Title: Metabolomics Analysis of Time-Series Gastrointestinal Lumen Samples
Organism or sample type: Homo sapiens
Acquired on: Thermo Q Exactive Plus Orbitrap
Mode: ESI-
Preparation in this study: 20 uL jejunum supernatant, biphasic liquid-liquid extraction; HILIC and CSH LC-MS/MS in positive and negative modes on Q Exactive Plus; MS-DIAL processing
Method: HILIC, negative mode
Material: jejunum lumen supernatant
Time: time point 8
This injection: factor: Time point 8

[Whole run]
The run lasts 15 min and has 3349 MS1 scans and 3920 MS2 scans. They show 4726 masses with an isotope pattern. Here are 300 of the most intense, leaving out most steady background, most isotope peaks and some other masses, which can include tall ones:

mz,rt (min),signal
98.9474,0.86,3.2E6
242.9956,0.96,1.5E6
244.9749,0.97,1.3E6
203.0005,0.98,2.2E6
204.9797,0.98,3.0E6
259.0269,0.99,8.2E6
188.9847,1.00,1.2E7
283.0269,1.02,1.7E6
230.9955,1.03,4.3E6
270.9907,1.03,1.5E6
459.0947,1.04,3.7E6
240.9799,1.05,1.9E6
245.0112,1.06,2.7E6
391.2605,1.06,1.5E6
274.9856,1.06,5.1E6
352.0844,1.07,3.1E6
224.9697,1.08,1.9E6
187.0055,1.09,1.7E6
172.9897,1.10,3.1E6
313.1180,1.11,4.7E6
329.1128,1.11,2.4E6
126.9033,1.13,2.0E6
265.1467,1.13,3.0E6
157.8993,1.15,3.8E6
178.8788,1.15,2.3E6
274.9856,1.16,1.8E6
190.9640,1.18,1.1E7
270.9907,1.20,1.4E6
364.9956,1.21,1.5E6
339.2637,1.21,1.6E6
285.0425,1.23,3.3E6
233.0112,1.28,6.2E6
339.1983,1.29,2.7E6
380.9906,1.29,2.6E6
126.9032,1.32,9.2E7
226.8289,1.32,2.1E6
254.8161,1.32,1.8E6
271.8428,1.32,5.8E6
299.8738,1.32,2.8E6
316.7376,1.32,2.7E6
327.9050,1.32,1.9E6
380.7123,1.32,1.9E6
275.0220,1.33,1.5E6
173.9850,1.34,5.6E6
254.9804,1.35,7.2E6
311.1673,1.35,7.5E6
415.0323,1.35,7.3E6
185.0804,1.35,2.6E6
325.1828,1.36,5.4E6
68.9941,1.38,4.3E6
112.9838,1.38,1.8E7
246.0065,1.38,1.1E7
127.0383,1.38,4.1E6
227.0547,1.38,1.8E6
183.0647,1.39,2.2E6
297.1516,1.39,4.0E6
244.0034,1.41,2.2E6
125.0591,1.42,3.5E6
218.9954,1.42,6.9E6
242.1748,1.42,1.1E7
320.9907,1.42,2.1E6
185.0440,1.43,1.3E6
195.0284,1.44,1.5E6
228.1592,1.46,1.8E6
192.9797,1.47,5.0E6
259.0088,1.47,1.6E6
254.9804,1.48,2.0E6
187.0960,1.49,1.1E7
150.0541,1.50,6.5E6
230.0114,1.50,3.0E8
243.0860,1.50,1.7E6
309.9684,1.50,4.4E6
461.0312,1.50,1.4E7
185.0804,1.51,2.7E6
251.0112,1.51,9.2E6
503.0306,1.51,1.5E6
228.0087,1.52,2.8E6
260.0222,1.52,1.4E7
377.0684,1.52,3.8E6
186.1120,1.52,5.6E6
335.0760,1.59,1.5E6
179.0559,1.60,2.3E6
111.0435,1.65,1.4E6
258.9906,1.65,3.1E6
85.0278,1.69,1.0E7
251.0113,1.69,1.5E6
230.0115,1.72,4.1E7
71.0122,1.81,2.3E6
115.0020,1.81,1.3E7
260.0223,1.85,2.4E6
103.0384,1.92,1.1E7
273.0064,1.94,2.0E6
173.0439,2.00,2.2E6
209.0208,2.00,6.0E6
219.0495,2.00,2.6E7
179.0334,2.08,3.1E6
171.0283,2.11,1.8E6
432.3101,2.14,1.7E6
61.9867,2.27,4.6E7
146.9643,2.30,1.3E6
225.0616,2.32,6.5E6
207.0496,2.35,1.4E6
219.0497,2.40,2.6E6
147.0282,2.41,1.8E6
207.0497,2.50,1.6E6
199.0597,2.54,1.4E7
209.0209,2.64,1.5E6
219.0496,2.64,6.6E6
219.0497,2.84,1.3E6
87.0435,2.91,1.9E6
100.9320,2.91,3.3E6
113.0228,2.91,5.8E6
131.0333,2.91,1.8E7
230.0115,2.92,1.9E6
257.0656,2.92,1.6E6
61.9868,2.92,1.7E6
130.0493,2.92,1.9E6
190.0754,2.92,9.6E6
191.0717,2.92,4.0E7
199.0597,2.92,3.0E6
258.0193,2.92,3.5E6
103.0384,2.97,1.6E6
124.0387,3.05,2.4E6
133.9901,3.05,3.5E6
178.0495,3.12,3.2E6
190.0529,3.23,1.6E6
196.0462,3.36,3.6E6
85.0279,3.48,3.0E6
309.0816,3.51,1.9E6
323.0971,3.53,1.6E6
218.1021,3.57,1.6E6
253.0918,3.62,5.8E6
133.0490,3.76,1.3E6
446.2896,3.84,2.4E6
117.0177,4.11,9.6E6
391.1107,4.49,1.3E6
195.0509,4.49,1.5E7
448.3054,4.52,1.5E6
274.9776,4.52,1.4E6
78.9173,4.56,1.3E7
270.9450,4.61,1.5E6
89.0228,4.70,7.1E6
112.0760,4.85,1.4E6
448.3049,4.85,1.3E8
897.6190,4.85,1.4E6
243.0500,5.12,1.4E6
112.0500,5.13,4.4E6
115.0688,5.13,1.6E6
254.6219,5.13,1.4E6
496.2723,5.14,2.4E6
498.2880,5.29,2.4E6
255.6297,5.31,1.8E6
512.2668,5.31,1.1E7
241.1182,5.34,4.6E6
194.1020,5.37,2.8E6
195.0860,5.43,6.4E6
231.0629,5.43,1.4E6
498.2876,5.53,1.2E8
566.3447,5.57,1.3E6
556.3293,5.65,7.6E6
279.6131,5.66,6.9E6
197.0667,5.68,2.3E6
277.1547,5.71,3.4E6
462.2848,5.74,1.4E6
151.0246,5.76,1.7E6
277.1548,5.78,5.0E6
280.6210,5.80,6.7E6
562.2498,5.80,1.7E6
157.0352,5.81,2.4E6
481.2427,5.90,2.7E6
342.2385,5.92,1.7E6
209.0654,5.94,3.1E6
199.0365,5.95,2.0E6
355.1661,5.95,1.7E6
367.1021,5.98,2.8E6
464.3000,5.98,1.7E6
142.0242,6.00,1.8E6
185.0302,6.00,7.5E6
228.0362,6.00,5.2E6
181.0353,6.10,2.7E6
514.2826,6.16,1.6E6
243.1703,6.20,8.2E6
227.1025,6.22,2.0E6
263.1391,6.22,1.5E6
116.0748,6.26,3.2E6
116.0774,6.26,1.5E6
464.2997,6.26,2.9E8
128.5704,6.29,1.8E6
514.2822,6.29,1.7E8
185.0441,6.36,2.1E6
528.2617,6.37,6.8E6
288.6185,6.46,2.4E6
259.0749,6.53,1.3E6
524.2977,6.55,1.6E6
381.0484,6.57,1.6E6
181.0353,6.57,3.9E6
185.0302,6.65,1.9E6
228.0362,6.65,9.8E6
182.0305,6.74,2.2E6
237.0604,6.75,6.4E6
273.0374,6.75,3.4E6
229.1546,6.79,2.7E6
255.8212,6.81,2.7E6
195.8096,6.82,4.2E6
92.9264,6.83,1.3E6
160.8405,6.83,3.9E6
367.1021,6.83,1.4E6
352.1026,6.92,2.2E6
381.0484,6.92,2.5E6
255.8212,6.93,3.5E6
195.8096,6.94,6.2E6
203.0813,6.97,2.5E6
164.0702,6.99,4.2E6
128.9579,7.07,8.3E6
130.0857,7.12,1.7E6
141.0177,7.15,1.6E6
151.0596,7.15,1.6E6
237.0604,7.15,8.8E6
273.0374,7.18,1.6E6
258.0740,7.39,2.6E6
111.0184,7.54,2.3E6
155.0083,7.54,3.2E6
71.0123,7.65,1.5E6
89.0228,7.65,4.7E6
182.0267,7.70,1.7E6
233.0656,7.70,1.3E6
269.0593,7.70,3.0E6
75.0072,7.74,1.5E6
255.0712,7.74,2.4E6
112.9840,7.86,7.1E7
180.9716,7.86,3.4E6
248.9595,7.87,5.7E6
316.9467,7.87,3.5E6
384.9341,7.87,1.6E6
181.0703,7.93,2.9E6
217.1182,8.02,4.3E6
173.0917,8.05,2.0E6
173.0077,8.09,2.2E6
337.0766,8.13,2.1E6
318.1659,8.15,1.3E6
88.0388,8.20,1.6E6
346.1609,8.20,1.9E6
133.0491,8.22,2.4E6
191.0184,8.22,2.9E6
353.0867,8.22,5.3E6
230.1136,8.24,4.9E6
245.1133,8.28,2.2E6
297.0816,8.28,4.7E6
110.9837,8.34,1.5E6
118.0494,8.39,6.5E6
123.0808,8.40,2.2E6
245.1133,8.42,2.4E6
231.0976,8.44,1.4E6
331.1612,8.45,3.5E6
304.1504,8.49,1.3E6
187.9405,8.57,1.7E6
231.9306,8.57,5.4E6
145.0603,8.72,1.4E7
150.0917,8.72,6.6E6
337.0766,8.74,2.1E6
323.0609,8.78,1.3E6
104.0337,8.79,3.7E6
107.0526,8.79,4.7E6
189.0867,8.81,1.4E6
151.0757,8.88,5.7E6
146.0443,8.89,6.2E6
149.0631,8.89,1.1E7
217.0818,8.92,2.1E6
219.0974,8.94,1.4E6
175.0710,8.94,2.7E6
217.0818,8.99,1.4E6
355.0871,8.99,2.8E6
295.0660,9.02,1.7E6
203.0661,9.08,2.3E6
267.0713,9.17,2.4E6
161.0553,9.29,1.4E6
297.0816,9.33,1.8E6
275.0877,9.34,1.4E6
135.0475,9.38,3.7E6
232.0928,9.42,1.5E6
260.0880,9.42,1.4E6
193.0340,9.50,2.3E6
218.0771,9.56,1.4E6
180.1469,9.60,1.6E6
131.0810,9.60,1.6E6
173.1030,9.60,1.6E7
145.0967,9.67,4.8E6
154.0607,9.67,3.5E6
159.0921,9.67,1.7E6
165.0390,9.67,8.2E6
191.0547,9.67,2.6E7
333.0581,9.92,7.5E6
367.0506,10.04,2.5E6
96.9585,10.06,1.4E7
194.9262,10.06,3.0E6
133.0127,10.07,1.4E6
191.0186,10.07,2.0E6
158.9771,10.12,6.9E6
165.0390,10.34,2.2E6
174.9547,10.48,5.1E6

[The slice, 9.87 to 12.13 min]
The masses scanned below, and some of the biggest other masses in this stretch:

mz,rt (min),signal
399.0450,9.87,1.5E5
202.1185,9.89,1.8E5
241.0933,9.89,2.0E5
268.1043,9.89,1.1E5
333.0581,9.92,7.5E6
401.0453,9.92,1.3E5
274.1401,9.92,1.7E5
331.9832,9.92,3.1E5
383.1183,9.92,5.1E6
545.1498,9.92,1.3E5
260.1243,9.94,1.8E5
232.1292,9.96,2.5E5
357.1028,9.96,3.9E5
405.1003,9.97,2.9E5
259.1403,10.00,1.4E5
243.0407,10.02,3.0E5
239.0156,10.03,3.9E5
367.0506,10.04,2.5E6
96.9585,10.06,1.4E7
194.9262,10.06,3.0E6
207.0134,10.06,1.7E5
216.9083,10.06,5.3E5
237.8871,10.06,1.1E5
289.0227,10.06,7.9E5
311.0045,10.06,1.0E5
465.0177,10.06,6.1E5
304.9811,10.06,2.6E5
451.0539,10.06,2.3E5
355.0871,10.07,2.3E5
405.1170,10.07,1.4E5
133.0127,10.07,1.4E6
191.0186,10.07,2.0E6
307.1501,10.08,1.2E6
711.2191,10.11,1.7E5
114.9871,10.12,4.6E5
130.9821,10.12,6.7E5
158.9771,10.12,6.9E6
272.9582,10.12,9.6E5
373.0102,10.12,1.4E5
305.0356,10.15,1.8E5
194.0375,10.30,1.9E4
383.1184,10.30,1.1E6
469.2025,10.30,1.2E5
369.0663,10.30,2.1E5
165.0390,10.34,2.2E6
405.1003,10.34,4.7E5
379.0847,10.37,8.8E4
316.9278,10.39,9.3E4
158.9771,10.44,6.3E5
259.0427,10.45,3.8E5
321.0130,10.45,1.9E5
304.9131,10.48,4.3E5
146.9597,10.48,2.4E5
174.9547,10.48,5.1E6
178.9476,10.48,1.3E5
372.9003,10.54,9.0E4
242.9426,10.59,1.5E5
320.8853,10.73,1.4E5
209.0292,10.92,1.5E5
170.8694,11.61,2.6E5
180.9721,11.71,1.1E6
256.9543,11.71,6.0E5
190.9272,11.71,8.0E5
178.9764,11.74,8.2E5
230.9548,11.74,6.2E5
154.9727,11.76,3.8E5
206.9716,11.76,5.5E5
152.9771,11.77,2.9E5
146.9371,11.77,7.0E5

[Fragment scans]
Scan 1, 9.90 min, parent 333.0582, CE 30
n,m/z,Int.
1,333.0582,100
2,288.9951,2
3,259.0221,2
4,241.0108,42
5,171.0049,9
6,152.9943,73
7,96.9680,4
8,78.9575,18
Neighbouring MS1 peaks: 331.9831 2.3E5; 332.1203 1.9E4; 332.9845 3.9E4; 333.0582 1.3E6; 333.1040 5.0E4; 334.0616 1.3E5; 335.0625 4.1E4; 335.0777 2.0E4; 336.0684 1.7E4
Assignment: C9H18O11P-; most likely C9H19O11P as [M-H]-. No structure assigned. Class: Glycerophospholipids.
Ranked candidates for C9H19O11P [M-H]-:
Glycerylphosphoinositol, O=P(O)(OCC(O)CO)OC1C(O)C(O)C(O)C(O)C1O (49%)
O=P(O)(OCC(O)CO)OC1OC(CO)C(O)C(O)C1O (7%)
O=P(O)(OC(CO)CO)OC1C(O)C(O)C(O)C(O)C1O (in silico) (3%)
something else (41%)
Assigned peaks:
78.9575 = O3P-
96.9680 = H2O4P-
152.9943 = C3H6O5P-
171.0049 = C3H8O6P-
241.0108 = C6H10O8P-
333.0582 = C9H18O11P- precursor

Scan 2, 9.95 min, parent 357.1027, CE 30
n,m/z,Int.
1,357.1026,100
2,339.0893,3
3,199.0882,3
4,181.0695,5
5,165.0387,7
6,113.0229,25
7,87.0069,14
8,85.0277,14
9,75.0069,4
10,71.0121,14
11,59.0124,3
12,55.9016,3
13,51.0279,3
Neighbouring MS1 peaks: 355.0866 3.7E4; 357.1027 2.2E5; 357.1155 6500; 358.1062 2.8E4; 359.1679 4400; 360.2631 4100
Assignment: C12H21O12-; most likely C12H22O12 as [M-H]-. No structure assigned.
Assigned peaks:
59.0124 = C2H3O2-
71.0121 = C3H3O2-
75.0069 = C2H3O3-
85.0277 = C4H5O2-
87.0069 = C3H3O3-
113.0229 = C5H5O3-
165.0387 = C5H9O6-
181.0695 = C6H13O6-
339.0893 = C12H19O11-
357.1026 = C12H21O12- precursor

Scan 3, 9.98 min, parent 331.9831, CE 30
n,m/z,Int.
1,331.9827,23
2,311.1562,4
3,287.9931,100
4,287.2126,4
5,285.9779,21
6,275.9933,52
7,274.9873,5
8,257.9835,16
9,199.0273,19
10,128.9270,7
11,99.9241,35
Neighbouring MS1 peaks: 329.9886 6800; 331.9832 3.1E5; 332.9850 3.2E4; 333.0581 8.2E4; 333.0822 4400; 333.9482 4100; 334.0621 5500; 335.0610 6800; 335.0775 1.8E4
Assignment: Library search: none. Formula: undetermined. Neutral losses: CO2 to 287.9931, CH2O2 to 285.9779, C2H2O3 to 257.9835.

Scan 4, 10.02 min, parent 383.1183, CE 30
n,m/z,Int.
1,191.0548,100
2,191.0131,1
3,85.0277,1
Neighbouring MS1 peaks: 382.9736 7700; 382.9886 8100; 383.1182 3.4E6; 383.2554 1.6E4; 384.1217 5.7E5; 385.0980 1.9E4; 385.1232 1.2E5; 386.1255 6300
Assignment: Composition C14H23O12-; not identified further.
Assigned peaks:
191.0548 = C7H11O6-

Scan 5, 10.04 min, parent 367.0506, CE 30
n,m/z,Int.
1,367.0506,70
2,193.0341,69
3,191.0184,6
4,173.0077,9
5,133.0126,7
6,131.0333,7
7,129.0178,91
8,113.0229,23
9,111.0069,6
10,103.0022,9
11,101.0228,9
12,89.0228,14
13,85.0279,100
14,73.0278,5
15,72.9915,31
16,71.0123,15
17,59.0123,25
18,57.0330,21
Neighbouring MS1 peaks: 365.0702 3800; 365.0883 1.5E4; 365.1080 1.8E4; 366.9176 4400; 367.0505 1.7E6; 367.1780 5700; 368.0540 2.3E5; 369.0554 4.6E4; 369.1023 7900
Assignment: C12H15O13-; most likely C12H16O13 as [M-H]-. No structure assigned.
Assigned peaks:
57.0330 = C3H5O-
59.0123 = C2H3O2-
71.0123 = C3H3O2-
72.9915 = C2HO3-
73.0278 = C3H5O2-
85.0279 = C4H5O2-
89.0228 = C3H5O3-
101.0228 = C4H5O3-
103.0022 = C3H3O4-
111.0069 = C5H3O3-
113.0229 = C5H5O3-
129.0178 = C5H5O4-
131.0333 = C5H7O4-
133.0126 = C4H5O5-
173.0077 = C6H5O6-
191.0184 = C6H7O7-
193.0341 = C6H9O7-
367.0506 = C12H15O13- precursor

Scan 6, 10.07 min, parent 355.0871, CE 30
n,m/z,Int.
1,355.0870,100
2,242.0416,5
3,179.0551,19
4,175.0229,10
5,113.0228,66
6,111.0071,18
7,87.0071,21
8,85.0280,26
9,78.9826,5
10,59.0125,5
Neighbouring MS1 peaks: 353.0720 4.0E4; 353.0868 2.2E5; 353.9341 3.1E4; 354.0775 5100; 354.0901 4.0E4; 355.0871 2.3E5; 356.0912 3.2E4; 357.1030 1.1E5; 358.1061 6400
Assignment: C12H19O12-; most likely C12H20O12 as [M-H]-. No structure assigned.
Assigned peaks:
59.0125 = C2H3O2-
85.0280 = C4H5O2-
87.0071 = C3H3O3-
111.0071 = C5H3O3-
113.0228 = C5H5O3-
175.0229 = C6H7O6-
179.0551 = C6H11O6-
355.0870 = C12H19O12- precursor

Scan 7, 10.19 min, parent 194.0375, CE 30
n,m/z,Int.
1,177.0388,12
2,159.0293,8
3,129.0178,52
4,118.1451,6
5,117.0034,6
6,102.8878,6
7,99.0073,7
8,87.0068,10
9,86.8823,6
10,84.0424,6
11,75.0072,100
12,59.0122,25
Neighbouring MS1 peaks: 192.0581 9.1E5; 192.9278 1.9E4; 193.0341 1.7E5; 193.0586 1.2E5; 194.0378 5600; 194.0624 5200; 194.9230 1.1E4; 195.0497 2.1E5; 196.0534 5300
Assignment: Best ion formula, uncertain: C6H9O7-. What was isolated is the M+1 isotope of that ion.

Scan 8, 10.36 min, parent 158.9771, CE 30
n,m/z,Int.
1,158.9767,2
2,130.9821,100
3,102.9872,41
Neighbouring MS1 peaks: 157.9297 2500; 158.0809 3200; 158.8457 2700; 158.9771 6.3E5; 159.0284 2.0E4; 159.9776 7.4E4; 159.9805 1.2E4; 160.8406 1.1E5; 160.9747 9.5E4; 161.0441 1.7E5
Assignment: Reads as magnesium adduct ion (MgC3H3O6-).

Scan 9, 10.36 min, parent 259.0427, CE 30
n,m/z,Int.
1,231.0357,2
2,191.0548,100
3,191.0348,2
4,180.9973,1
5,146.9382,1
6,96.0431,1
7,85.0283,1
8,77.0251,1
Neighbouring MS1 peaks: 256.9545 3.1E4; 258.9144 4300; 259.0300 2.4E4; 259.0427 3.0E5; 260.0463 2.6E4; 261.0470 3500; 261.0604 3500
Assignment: [M-H+HCOONa]- of C7H12O6; best candidate, uncertain: Quinic acid, O=C(O)C1(O)CC(O)C(O)C(O)C1. Class: Organooxygen compounds. This ion alone may not settle the call.
Assigned peaks:
191.0548 = C7H11O6-

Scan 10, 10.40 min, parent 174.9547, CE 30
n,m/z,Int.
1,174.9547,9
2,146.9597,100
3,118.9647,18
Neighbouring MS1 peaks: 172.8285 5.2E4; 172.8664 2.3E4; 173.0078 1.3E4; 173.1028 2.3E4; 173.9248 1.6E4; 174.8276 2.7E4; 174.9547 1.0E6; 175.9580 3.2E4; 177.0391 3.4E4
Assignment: Reads as calcium adduct ion (CaC3H3O6-).

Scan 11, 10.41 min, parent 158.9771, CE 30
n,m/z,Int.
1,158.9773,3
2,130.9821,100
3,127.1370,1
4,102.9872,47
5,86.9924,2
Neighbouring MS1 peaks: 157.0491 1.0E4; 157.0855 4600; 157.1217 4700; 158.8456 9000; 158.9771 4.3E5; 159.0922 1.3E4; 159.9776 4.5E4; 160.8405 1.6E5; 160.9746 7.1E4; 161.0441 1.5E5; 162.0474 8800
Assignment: Reads as magnesium adduct ion (MgC3H3O6-).

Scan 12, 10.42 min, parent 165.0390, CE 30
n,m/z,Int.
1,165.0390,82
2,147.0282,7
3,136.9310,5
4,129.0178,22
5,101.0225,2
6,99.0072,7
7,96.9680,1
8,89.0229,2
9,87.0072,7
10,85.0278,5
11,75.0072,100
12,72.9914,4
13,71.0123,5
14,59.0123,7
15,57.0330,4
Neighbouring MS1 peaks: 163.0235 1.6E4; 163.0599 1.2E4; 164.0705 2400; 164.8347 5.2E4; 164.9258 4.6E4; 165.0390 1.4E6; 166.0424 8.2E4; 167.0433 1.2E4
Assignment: [M-H]- of C5H10O6, probably Xylonic acid, O=C(O)C(O)C(O)C(O)CO. Class: Organooxygen compounds.
Ranked candidates for C5H10O6 [M-H]-:
Xylonic acid, O=C(O)C(O)C(O)C(O)CO (80%)
something else (20%)
Assigned peaks:
59.0123 = C2H3O2- acetate or sugar cross-ring ion
71.0123 = C3H3O2-
72.9914 = C2HO3-
75.0072 = C2H3O3-
85.0278 = C4H5O2-
87.0072 = C3H3O3-
99.0072 = C4H3O3-
129.0178 = C5H5O4-
147.0282 = C5H7O5-
165.0390 = C5H9O6- precursor

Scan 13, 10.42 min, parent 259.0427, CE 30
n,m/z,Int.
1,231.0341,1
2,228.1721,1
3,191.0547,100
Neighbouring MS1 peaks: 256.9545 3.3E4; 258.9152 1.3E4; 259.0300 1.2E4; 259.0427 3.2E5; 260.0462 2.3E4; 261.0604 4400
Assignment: [M-H+HCOONa]- of C7H12O6; best candidate, uncertain: Quinic acid, O=C(O)C1(O)CC(O)C(O)C(O)C1. Class: Organooxygen compounds. This ion alone may not settle the call.
Assigned peaks:
191.0547 = C7H11O6-

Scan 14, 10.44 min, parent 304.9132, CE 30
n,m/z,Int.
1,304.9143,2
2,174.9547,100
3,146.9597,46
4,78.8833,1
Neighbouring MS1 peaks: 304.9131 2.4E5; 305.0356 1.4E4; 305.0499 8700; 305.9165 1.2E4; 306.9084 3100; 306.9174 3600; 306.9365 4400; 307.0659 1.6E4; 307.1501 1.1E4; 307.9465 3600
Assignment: Likely inorganic or metal-containing ion. A better scan would help confirm this.

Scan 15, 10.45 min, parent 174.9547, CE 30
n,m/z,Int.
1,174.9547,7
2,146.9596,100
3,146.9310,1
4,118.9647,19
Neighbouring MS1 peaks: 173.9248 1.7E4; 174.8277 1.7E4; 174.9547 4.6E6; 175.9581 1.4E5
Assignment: Reads as calcium adduct ion (CaC3H3O6-). A better scan would help confirm this.

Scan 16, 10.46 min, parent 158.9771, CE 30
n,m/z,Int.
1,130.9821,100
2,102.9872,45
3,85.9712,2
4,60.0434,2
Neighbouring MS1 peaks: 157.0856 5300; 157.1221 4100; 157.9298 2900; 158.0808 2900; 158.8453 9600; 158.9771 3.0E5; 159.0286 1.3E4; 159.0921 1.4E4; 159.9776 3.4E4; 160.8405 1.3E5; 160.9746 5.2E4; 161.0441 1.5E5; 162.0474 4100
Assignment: Reads as magnesium adduct ion (MgC3H3O6-). A better scan would help confirm this.

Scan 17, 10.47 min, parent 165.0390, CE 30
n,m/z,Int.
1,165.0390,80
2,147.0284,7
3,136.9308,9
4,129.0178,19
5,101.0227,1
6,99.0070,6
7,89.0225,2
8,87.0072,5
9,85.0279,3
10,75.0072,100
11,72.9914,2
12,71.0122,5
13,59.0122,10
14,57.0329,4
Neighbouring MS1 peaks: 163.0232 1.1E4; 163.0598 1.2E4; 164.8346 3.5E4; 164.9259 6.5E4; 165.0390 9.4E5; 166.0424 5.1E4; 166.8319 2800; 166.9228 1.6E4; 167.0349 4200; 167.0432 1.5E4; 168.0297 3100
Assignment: [M-H]- of C5H10O6, probably Xylonic acid, O=C(O)C(O)C(O)C(O)CO. Class: Organooxygen compounds.
Ranked candidates for C5H10O6 [M-H]-:
Xylonic acid, O=C(O)C(O)C(O)C(O)CO (80%)
something else (20%)
Assigned peaks:
57.0329 = C3H5O-
59.0122 = C2H3O2- acetate or sugar cross-ring ion
71.0122 = C3H3O2-
75.0072 = C2H3O3-
87.0072 = C3H3O3-
99.0070 = C4H3O3-
129.0178 = C5H5O4-
147.0284 = C5H7O5-
165.0390 = C5H9O6- precursor

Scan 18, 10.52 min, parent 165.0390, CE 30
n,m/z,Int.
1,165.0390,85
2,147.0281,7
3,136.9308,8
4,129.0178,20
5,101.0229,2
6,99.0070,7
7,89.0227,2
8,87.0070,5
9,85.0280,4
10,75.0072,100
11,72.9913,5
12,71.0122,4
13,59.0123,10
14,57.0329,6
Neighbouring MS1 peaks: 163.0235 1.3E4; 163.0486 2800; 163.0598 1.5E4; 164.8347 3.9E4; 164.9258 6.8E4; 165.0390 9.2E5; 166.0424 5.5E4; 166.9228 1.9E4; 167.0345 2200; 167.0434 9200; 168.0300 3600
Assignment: [M-H]- of C5H10O6, probably Xylonic acid, O=C(O)C(O)C(O)C(O)CO. Class: Organooxygen compounds.
Ranked candidates for C5H10O6 [M-H]-:
Xylonic acid, O=C(O)C(O)C(O)C(O)CO (80%)
something else (20%)
Assigned peaks:
57.0329 = C3H5O-
59.0123 = C2H3O2- acetate or sugar cross-ring ion
72.9913 = C2HO3-
75.0072 = C2H3O3-
87.0070 = C3H3O3-
99.0070 = C4H3O3-
129.0178 = C5H5O4-
147.0281 = C5H7O5-
165.0390 = C5H9O6- precursor

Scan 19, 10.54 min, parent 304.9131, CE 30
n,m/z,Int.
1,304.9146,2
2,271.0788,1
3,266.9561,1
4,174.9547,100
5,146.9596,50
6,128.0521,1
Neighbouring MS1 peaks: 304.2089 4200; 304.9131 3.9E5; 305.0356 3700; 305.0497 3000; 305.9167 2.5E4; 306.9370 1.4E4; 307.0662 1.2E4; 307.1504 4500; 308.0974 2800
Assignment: Likely inorganic or metal-containing ion.

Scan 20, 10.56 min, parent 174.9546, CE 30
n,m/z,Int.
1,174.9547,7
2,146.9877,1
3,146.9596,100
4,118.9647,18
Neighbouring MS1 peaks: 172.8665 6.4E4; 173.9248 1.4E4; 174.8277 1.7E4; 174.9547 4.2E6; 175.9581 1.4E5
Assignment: Reads as calcium adduct ion (CaC3H3O6-). A better scan would help confirm this.

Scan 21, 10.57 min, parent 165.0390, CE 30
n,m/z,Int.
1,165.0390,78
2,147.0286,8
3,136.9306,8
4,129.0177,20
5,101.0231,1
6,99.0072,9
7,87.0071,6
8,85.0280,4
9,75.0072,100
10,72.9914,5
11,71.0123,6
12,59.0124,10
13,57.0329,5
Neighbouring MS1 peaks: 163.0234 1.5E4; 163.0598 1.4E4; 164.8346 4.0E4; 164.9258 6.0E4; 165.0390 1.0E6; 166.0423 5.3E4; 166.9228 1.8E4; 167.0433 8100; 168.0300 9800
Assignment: [M-H]- of C5H10O6, probably Xylonic acid, O=C(O)C(O)C(O)C(O)CO. Class: Organooxygen compounds.
Ranked candidates for C5H10O6 [M-H]-:
Xylonic acid, O=C(O)C(O)C(O)C(O)CO (80%)
something else (20%)
Assigned peaks:
57.0329 = C3H5O-
59.0124 = C2H3O2- acetate or sugar cross-ring ion
71.0123 = C3H3O2-
72.9914 = C2HO3-
75.0072 = C2H3O3-
85.0280 = C4H5O2-
87.0071 = C3H3O3-
99.0072 = C4H3O3-
129.0177 = C5H5O4-
147.0286 = C5H7O5-
165.0390 = C5H9O6- precursor

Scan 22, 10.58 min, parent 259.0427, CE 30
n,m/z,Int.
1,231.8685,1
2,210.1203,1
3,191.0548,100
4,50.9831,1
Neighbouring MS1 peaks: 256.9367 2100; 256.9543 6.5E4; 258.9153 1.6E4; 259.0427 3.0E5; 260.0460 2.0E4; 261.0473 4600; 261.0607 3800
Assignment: [M-H+HCOONa]- of C7H12O6, probably Quinic acid, O=C(O)C1(O)CC(O)C(O)C(O)C1. Class: Organooxygen compounds. This ion alone may not settle the call.
Assigned peaks:
191.0548 = C7H11O6- quinate

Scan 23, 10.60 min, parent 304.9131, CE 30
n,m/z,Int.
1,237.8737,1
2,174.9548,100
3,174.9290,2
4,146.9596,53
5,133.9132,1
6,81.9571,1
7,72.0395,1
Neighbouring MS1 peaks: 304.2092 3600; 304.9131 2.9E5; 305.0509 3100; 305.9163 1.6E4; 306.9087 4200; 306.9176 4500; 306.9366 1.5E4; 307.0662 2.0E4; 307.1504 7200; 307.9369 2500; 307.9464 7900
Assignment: Likely inorganic or metal-containing ion. A better scan would help confirm this.

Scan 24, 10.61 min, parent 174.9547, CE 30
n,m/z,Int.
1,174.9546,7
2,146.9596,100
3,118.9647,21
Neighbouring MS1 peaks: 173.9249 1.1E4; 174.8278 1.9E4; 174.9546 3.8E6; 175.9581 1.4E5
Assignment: Reads as calcium adduct ion (CaC3H3O6-).

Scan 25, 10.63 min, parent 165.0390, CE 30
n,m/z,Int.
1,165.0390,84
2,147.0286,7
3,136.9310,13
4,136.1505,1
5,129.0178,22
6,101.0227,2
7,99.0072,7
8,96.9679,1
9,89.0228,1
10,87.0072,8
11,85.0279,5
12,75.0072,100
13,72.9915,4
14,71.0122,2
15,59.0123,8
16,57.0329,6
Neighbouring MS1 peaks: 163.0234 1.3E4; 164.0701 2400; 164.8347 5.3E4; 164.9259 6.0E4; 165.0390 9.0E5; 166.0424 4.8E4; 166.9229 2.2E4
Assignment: [M-H]- of C5H10O6, probably Xylonic acid, O=C(O)C(O)C(O)C(O)CO. Class: Organooxygen compounds.
Ranked candidates for C5H10O6 [M-H]-:
Xylonic acid, O=C(O)C(O)C(O)C(O)CO (80%)
something else (20%)
Assigned peaks:
57.0329 = C3H5O-
59.0123 = C2H3O2- acetate or sugar cross-ring ion
72.9915 = C2HO3-
75.0072 = C2H3O3-
85.0279 = C4H5O2-
87.0072 = C3H3O3-
99.0072 = C4H3O3-
129.0178 = C5H5O4-
147.0286 = C5H7O5-
165.0390 = C5H9O6- precursor

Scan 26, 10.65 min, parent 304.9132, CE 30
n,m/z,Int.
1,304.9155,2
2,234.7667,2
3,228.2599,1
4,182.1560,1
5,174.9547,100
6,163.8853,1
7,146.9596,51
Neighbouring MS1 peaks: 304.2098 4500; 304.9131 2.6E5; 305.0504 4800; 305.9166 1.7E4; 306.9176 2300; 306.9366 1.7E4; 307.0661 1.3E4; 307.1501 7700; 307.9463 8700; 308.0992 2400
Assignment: Likely inorganic or metal-containing ion.

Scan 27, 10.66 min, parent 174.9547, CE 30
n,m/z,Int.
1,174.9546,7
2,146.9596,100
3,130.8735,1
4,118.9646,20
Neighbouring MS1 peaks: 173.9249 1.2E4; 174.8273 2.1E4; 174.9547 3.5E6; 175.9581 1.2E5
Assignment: Reads as calcium adduct ion (CaC3H3O6-).

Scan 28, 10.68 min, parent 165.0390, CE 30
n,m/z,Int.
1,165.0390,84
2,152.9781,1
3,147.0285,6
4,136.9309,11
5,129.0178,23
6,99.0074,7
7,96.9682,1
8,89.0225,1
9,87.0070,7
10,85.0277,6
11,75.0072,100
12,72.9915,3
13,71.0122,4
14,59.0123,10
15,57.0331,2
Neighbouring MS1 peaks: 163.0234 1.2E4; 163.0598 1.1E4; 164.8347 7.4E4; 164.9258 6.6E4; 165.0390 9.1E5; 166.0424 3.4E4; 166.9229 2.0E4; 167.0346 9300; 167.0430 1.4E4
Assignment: [M-H]- of C5H10O6, probably Xylonic acid, O=C(O)C(O)C(O)C(O)CO. Class: Organooxygen compounds.
Ranked candidates for C5H10O6 [M-H]-:
Xylonic acid, O=C(O)C(O)C(O)C(O)CO (80%)
something else (20%)
Assigned peaks:
59.0123 = C2H3O2- acetate or sugar cross-ring ion
71.0122 = C3H3O2-
75.0072 = C2H3O3-
85.0277 = C4H5O2-
87.0070 = C3H3O3-
99.0074 = C4H3O3-
129.0178 = C5H5O4-
147.0285 = C5H7O5-
165.0390 = C5H9O6- precursor

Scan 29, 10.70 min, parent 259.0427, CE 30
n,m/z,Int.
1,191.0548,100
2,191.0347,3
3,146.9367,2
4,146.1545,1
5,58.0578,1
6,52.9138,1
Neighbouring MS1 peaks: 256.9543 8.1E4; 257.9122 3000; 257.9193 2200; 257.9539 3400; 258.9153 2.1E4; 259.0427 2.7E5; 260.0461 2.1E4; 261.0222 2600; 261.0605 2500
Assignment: [M-H+HCOONa]- of C7H12O6, probably Quinic acid, O=C(O)C1(O)CC(O)C(O)C(O)C1. Class: Organooxygen compounds. This ion alone may not settle the call.
Assigned peaks:
191.0548 = C7H11O6- quinate

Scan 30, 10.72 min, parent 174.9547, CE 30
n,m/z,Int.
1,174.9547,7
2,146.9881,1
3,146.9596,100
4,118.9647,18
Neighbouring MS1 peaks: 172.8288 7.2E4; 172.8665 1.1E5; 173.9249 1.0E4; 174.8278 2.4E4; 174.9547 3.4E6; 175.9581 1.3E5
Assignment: Reads as calcium adduct ion (CaC3H3O6-). A better scan would help confirm this.

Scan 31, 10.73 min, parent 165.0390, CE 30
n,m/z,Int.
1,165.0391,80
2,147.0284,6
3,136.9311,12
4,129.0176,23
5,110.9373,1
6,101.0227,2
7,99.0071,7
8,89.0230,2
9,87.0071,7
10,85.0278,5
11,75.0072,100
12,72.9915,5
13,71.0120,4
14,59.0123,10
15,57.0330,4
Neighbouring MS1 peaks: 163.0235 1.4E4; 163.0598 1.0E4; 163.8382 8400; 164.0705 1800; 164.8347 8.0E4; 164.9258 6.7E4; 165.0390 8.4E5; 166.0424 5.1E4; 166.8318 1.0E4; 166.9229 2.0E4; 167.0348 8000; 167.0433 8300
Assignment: [M-H]- of C5H10O6, probably Xylonic acid, O=C(O)C(O)C(O)C(O)CO. Class: Organooxygen compounds.
Ranked candidates for C5H10O6 [M-H]-:
Xylonic acid, O=C(O)C(O)C(O)C(O)CO (80%)
something else (20%)
Assigned peaks:
57.0330 = C3H5O-
59.0123 = C2H3O2- acetate or sugar cross-ring ion
72.9915 = C2HO3-
75.0072 = C2H3O3-
85.0278 = C4H5O2-
87.0071 = C3H3O3-
99.0071 = C4H3O3-
129.0176 = C5H5O4-
147.0284 = C5H7O5-
165.0391 = C5H9O6- precursor

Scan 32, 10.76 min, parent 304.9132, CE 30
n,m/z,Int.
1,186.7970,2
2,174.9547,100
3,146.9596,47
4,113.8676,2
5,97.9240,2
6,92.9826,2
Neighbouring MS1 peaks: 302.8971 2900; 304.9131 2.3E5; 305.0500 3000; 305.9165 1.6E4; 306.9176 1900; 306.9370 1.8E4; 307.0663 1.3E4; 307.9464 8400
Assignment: Likely inorganic or metal-containing ion. A better scan would help confirm this.

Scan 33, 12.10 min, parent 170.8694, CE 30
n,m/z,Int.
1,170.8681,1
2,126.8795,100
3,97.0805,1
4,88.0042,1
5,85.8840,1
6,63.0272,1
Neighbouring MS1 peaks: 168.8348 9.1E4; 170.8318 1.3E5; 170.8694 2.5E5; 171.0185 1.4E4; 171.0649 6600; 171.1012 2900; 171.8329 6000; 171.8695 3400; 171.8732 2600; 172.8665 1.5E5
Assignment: Likely inorganic or metal-containing ion.

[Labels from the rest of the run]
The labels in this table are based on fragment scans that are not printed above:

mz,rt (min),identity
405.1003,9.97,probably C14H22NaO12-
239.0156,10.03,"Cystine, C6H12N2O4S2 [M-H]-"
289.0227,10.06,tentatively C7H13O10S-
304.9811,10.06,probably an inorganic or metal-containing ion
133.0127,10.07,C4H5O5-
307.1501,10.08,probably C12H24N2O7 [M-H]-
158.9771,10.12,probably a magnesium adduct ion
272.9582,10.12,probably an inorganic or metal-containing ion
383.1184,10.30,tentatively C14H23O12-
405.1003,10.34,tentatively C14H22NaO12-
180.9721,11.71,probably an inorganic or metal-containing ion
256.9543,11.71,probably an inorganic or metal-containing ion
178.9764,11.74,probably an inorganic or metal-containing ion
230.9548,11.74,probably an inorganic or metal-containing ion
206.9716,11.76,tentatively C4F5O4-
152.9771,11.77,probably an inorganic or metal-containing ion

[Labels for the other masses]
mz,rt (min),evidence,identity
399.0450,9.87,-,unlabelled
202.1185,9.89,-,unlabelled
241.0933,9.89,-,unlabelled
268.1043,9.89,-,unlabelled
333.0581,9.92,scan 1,probably C9H19O11P [M-H]-
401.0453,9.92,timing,probably [M-H+HCOONa]- of the molecule that gives 333.0581 (C9H19O11P)
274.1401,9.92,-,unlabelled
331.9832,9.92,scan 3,unlabelled
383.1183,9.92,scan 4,C14H23O12-
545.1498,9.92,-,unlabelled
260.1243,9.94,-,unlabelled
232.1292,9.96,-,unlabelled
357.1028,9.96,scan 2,probably C12H22O12 [M-H]-
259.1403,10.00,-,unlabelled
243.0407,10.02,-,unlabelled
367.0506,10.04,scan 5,probably C12H16O13 [M-H]-
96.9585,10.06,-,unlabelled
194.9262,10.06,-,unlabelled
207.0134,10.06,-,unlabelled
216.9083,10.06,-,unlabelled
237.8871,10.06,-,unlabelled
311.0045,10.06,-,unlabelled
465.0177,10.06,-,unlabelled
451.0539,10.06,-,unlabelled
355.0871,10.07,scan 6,probably C12H20O12 [M-H]-
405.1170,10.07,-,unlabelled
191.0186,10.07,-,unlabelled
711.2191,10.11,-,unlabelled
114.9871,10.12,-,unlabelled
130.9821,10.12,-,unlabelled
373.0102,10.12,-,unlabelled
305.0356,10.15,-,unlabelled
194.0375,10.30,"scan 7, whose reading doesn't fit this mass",unlabelled
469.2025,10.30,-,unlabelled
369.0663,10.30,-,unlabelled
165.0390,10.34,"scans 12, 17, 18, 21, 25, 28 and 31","likely Xylonic acid, C5H10O6 [M-H]-"
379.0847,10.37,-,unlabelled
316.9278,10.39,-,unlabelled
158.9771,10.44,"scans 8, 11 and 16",probably a magnesium adduct ion
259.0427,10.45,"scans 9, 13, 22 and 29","likely Quinic acid, C7H12O6 [M-H+HCOONa]-"
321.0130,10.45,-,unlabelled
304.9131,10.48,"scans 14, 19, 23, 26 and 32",probably an inorganic or metal-containing ion
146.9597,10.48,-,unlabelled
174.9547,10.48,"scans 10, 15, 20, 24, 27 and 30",probably a calcium adduct ion
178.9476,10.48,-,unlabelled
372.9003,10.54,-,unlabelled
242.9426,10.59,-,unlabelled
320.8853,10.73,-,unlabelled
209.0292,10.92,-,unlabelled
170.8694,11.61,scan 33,probably an inorganic or metal-containing ion
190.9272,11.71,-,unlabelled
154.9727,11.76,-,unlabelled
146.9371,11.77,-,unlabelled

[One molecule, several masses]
- At 9.92 min, 2 masses probably come from one molecule, C9H19O11P: 333.0581 [M-H]- and 401.0453 [M-H+HCOONa]-.